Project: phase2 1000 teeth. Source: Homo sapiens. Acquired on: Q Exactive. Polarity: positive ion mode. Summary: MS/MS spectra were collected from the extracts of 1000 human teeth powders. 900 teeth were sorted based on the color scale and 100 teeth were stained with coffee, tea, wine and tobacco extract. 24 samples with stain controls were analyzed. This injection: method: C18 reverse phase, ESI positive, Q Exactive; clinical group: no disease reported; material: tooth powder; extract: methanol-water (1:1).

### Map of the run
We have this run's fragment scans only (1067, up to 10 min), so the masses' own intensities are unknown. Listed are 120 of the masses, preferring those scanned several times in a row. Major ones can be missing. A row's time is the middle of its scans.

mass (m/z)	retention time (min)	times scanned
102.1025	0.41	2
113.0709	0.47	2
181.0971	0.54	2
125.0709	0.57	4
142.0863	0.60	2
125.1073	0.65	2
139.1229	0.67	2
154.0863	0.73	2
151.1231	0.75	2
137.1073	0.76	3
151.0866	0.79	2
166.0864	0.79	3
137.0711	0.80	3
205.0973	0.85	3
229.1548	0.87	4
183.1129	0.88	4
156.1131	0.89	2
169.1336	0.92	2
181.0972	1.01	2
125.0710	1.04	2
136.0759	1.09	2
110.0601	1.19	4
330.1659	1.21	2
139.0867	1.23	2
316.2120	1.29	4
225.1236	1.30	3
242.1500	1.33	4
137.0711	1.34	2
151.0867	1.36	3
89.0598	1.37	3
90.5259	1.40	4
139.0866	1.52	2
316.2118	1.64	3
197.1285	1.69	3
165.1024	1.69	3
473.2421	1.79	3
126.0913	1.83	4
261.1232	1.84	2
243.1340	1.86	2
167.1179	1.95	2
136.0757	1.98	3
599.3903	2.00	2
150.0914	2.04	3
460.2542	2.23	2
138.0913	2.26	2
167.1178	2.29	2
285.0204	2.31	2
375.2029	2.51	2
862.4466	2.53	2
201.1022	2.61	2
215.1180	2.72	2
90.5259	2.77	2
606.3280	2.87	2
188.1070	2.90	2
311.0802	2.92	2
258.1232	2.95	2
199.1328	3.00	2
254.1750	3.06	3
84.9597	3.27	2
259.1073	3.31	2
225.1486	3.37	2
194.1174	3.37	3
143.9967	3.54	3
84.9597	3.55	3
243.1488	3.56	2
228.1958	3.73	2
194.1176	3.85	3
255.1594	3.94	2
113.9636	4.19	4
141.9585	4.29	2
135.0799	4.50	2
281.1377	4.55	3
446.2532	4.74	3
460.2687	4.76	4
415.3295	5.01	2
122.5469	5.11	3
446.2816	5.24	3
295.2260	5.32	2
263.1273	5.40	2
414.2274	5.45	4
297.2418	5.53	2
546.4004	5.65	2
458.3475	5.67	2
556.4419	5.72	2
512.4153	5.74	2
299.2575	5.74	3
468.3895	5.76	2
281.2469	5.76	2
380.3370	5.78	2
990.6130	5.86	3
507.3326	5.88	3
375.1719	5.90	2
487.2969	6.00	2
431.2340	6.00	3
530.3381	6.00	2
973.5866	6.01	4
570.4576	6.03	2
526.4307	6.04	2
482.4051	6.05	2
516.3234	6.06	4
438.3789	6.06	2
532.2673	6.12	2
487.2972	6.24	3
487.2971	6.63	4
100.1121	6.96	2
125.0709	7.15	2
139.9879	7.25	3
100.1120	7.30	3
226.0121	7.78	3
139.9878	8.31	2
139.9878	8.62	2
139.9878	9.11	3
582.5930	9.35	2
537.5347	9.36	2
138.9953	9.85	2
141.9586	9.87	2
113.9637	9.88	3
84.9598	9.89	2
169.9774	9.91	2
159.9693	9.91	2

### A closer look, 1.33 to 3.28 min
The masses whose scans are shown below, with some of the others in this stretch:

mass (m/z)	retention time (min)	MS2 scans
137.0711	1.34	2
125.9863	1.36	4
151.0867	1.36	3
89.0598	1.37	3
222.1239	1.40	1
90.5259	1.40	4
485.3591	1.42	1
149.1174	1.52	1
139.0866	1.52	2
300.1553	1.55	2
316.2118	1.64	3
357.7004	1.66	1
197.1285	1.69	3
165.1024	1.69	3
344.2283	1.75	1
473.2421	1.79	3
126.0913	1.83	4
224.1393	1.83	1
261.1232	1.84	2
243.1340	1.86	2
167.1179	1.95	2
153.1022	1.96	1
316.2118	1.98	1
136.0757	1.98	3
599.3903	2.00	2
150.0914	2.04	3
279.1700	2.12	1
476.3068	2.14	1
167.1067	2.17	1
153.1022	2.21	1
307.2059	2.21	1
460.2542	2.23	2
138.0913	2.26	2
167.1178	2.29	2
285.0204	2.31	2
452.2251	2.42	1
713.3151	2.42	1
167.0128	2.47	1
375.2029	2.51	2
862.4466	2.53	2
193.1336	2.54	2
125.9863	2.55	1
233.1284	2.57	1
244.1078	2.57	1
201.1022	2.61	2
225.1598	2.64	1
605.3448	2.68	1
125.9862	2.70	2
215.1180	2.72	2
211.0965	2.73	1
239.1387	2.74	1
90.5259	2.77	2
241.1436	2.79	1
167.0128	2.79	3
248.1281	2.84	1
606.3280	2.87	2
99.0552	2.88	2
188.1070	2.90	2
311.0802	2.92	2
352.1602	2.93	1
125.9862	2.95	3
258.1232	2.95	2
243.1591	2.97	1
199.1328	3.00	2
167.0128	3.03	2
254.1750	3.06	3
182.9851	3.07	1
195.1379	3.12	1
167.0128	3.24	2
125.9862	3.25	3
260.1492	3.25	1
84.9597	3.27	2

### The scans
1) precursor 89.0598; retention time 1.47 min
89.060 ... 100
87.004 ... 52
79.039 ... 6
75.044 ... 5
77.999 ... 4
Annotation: Ion formula probably C4H9O2+. A better scan would help confirm this.

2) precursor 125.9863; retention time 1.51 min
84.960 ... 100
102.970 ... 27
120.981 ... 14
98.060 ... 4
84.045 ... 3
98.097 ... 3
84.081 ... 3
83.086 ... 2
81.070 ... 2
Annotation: Likely calcium adduct ion: CaC3H4NO2+.

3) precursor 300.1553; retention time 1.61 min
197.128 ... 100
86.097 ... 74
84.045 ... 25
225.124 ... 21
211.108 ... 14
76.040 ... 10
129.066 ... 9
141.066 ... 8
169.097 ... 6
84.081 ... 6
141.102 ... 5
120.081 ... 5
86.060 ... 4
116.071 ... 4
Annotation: Ion C13H22N3O5+, likely [M+H]+ of C13H21N3O5; structure open.
Annotated peaks:
- 76.040: C2H6NO2+
- 84.045: C4H6NO+
- 84.081: C5H10N+
- 86.060: C4H8NO+
- 86.097: C5H12N+
- 116.071: C5H10NO2+
- 120.081: C8H10N+
- 129.066: C5H9N2O2+
- 141.066: C6H9N2O2+
- 141.102: C7H13N2O+
- 169.097: C8H13N2O2+
- 197.128: C10H17N2O2+
- 211.108: C10H15N2O3+
- 225.124: C11H17N2O3+

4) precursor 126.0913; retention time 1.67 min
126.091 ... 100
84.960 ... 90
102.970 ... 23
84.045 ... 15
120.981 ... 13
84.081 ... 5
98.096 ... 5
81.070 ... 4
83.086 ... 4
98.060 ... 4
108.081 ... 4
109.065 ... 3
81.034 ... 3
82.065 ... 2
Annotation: Ion formula C7H12NO+; adduct and structure open. Some main peaks are unassigned, so the spectrum may be mixed.

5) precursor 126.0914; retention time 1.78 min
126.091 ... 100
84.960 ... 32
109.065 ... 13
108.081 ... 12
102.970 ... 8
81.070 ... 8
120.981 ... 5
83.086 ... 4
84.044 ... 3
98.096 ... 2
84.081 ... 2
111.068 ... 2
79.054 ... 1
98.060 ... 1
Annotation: Ion C7H12NO+, likely [M+H]+ of C7H11NO; structure open.

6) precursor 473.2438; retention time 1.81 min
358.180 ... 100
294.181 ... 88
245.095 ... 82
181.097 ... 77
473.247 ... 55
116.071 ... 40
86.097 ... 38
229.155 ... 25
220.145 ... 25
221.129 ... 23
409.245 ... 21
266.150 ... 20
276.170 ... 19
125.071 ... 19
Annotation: Fragments with one fitting formula: 116.071 C5H10NO2+, 86.097 C5H12N+. Often a marker: 86.097 (leucine or isoleucine immonium); isomers are possible. Tentative formulas, best first: C21H37N4O6S+ 0.08.

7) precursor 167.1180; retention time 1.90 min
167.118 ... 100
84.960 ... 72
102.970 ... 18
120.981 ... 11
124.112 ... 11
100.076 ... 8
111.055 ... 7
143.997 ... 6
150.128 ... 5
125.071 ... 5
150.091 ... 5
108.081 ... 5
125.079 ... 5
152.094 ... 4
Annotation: Ion formula C9H15N2O+; adduct and structure open. A better scan would help confirm this.

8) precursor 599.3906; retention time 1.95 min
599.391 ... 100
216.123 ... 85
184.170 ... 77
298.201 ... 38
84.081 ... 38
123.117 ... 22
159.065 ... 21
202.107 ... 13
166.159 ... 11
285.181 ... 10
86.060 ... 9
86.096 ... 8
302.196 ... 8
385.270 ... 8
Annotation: Ion formula probably C31H55N2O9+.
Annotated peaks:
- 84.081: C5H10N+
- 86.060: C4H8NO+
- 86.096: C5H12N+
- 123.117: C9H15+
- 159.065: C7H11O4+
- 166.159: C11H20N+
- 184.170: C11H22NO+
- 202.107: C9H16NO4+
- 216.123: C10H18NO4+
- 285.181: C14H25N2O4+
- 298.201: C16H28NO4+
- 302.196: C15H28NO5+
- 385.270: C20H37N2O5+
- 599.391: C31H55N2O9+ (precursor)

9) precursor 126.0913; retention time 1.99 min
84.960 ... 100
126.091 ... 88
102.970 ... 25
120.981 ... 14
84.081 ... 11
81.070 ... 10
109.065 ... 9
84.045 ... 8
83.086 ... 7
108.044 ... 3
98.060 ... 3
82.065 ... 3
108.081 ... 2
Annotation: Ion formula C7H12NO+; adduct and structure open. Some main peaks are unassigned, so the spectrum may be mixed.

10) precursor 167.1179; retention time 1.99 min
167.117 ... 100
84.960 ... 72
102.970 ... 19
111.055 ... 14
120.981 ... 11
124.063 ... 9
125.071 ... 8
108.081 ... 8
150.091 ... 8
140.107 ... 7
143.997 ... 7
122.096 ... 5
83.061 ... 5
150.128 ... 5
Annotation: Ion formula probably C9H15N2O+. A better scan would help confirm this.

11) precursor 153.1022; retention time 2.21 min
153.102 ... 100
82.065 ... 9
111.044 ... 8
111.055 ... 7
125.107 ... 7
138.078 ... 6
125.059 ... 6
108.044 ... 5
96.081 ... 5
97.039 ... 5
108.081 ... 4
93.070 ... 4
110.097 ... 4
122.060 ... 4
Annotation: Ion C8H13N2O+, likely [M+H]+ of C8H12N2O; structure open.
Annotated peaks:
- 82.065: C5H8N+
- 93.070: C7H9+
- 96.081: C6H10N+
- 97.039: C4H5N2O+
- 108.044: C6H6NO+
- 108.081: C7H10N+
- 110.097: C7H12N+
- 111.055: C5H7N2O+
- 122.060: C7H8NO+
- 125.107: C7H13N2+
- 138.078: C7H10N2O+•
- 153.102: C8H13N2O+ (precursor)
Ranked candidates for C8H12N2O [M+H]+:
- 2,3,4,5,7,8-hexahydro-1H-pyrrolo[3,4-b]azepin-6-one, O=C1NCC2=C1CCCCN2 0.09
- 5,5-dimethyl-2,3,3a,4-tetrahydrocyclopenta[c]pyrazol-6-one, CC1(C)CC2CNN=C2C1=O 0.06
- CN(C)C=Cc1ccc(N)o1 (in silico) 0.05
- other 0.80

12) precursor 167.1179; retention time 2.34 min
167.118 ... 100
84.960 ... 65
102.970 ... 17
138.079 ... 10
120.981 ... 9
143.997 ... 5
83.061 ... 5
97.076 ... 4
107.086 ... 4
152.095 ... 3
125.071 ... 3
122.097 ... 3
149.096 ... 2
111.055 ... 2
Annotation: Ion formula probably C9H15N2O+. A better scan would help confirm this.

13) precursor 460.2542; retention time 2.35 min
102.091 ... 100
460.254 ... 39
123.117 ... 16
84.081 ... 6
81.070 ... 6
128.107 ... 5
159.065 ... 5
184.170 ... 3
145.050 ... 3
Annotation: Ion formula probably C22H38NO9+. A better scan would help confirm this.
Annotated peaks:
- 81.070: C6H9+
- 84.081: C5H10N+
- 102.091: C5H12NO+
- 123.117: C9H15+
- 128.107: C7H14NO+
- 159.065: C7H11O4+
- 460.254: C22H38NO9+ (precursor)

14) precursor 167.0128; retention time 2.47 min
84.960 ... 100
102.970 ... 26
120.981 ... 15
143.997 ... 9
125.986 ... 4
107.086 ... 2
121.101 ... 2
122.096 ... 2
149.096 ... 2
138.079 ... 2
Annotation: Reads as inorganic or metal-containing ion.

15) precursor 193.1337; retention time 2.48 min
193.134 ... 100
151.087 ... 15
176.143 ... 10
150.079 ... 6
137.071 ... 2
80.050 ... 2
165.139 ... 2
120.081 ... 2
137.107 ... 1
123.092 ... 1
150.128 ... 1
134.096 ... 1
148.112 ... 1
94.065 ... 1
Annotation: Ion C11H17N2O+, likely [M+H]+ of C11H16N2O; structure open.
Annotated peaks:
- 80.050: C5H6N+
- 94.065: C6H8N+
- 120.081: C8H10N+
- 123.092: C7H11N2+
- 134.096: C9H12N+
- 137.071: C7H9N2O+
- 137.107: C8H13N2+
- 148.112: C10H14N+
- 150.079: C8H10N2O+•
- 150.128: C10H16N+
- 151.087: C8H11N2O+
- 165.139: C10H17N2+
- 193.134: C11H17N2O+ (precursor)
Ranked candidates for C11H16N2O [M+H]+:
- Le-pyrrolopyrazine B, CC(C)Cc1ncc2n(c1=O)CCC2 0.20
- 3-propan-2-yl-3,4,6,7-tetrahydro-1H-quinoxalin-2-one, CC(C)C1NC2=CCCC=C2NC1=O 0.03
- other 0.77

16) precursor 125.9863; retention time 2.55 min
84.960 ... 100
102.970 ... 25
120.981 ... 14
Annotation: Likely calcium adduct ion: CaC3H4NO2+.

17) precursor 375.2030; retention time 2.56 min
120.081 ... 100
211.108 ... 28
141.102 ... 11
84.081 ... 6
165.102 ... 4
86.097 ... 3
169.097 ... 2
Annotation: Ion formula probably C19H27N4O4+.
Annotated peaks:
- 84.081: C5H10N+
- 120.081: C8H10N+
- 141.102: C7H13N2O+
- 211.108: C10H15N2O3+
Ranked candidates for C19H26N4O4 [M+H]+:
- CC(C)CC1NC(=O)C(CC(=O)NC(Cc2ccccc2)C(N)=O)NC1=O (in silico) 0.13
- other 0.87

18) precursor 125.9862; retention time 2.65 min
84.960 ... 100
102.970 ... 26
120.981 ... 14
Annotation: Likely calcium adduct ion: CaC3H4NO2+.

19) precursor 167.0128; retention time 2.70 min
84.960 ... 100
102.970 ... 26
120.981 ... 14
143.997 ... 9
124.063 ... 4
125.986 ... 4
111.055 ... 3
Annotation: Reads as inorganic or metal-containing ion.

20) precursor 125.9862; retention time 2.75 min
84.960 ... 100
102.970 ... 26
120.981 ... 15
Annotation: Likely calcium adduct ion: CaC3H4NO2+.

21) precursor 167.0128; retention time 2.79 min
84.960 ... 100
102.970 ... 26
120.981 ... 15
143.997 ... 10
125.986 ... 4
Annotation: Reads as inorganic or metal-containing ion.

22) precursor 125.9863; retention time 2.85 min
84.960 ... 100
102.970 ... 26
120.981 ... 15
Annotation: Likely calcium adduct ion: CaC3H4NO2+.

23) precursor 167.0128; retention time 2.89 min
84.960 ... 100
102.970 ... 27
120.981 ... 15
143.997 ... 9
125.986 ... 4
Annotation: Reads as inorganic or metal-containing ion.

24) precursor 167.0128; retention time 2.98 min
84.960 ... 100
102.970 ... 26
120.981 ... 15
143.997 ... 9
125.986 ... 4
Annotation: Reads as inorganic or metal-containing ion.

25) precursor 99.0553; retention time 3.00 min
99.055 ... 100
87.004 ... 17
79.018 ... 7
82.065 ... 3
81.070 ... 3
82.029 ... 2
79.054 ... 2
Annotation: Ion C4H7N2O+, likely [M+H]+ of C4H6N2O; structure open.

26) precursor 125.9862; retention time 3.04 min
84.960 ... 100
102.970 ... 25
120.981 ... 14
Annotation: Likely calcium adduct ion: CaC3H4NO2+.

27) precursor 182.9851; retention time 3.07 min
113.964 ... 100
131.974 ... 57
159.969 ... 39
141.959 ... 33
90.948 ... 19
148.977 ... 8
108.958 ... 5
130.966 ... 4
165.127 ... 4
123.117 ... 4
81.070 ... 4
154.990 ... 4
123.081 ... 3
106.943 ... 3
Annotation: Reads as inorganic or metal-containing ion.

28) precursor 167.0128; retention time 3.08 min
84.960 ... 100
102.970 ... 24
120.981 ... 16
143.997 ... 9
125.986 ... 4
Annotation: Reads as inorganic or metal-containing ion.

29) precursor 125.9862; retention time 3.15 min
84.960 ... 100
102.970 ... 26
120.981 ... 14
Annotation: Likely calcium adduct ion: CaC3H4NO2+.

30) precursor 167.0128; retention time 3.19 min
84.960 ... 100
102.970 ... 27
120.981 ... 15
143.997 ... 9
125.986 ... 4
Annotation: Reads as inorganic or metal-containing ion.

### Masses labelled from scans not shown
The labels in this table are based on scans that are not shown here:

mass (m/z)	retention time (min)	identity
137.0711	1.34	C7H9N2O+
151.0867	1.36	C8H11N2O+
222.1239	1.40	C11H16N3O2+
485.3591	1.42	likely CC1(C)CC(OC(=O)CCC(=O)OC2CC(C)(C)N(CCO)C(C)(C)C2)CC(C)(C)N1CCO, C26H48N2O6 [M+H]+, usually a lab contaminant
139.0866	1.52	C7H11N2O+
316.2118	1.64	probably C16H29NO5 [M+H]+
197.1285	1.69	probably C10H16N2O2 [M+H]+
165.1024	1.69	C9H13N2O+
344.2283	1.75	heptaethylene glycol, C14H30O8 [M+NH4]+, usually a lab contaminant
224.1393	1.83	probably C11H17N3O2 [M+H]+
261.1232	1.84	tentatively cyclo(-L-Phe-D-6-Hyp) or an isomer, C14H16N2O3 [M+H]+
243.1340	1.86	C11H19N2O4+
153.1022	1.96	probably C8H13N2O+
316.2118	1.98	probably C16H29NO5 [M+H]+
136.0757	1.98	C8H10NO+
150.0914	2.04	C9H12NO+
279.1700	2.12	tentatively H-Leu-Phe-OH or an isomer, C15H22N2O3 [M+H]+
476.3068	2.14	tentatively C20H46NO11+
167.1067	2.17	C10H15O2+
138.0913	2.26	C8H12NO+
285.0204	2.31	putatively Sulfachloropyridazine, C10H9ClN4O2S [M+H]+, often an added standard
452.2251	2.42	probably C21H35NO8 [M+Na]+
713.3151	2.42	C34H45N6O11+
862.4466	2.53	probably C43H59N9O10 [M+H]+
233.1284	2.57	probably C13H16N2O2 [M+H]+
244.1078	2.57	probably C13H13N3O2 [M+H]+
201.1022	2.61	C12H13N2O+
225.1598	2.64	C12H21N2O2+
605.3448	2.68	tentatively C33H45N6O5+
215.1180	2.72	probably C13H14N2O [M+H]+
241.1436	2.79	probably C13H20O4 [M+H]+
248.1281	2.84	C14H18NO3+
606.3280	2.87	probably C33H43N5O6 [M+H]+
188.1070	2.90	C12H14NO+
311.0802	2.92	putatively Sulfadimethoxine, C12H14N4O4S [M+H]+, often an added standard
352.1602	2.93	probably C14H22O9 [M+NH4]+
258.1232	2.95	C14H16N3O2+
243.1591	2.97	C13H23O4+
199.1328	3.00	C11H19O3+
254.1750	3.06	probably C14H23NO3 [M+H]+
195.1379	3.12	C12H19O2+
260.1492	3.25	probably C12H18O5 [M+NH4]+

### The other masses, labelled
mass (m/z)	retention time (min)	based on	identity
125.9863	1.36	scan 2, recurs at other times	probably a calcium adduct ion (perhaps background, or a peak's tail)
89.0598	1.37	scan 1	tentatively C4H9O2+
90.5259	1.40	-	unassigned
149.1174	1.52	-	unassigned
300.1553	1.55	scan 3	probably C13H21N3O5 [M+H]+
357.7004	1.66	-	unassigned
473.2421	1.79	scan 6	unassigned
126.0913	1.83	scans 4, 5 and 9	probably C7H11NO [M+H]+
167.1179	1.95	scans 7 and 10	probably C9H15N2O+
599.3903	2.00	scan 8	tentatively C31H55N2O9+
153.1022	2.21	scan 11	probably C8H12N2O [M+H]+
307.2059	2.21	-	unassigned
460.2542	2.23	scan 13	tentatively C22H38NO9+
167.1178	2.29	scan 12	tentatively C9H15N2O+
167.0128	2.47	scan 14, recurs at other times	probably an inorganic or metal-containing ion (perhaps background, or a peak's tail)
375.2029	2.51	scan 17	tentatively C19H27N4O4+
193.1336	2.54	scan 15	probably C11H16N2O [M+H]+
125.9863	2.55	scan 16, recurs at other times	probably a calcium adduct ion (perhaps background, or a peak's tail)
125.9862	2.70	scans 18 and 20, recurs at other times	probably a calcium adduct ion (perhaps background, or a peak's tail)
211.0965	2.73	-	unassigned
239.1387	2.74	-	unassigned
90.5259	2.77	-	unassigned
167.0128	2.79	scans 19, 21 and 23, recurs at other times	probably an inorganic or metal-containing ion (perhaps background, or a peak's tail)
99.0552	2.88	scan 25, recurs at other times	probably C4H6N2O [M+H]+ (perhaps background, or a peak's tail)
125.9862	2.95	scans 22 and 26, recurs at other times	probably a calcium adduct ion (perhaps background, or a peak's tail)
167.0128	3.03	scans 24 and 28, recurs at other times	probably an inorganic or metal-containing ion (perhaps background, or a peak's tail)
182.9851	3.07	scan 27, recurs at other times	probably an inorganic or metal-containing ion (perhaps background, or a peak's tail)
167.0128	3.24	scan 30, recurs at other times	probably an inorganic or metal-containing ion (perhaps background, or a peak's tail)
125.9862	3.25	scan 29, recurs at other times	probably a calcium adduct ion (perhaps background, or a peak's tail)
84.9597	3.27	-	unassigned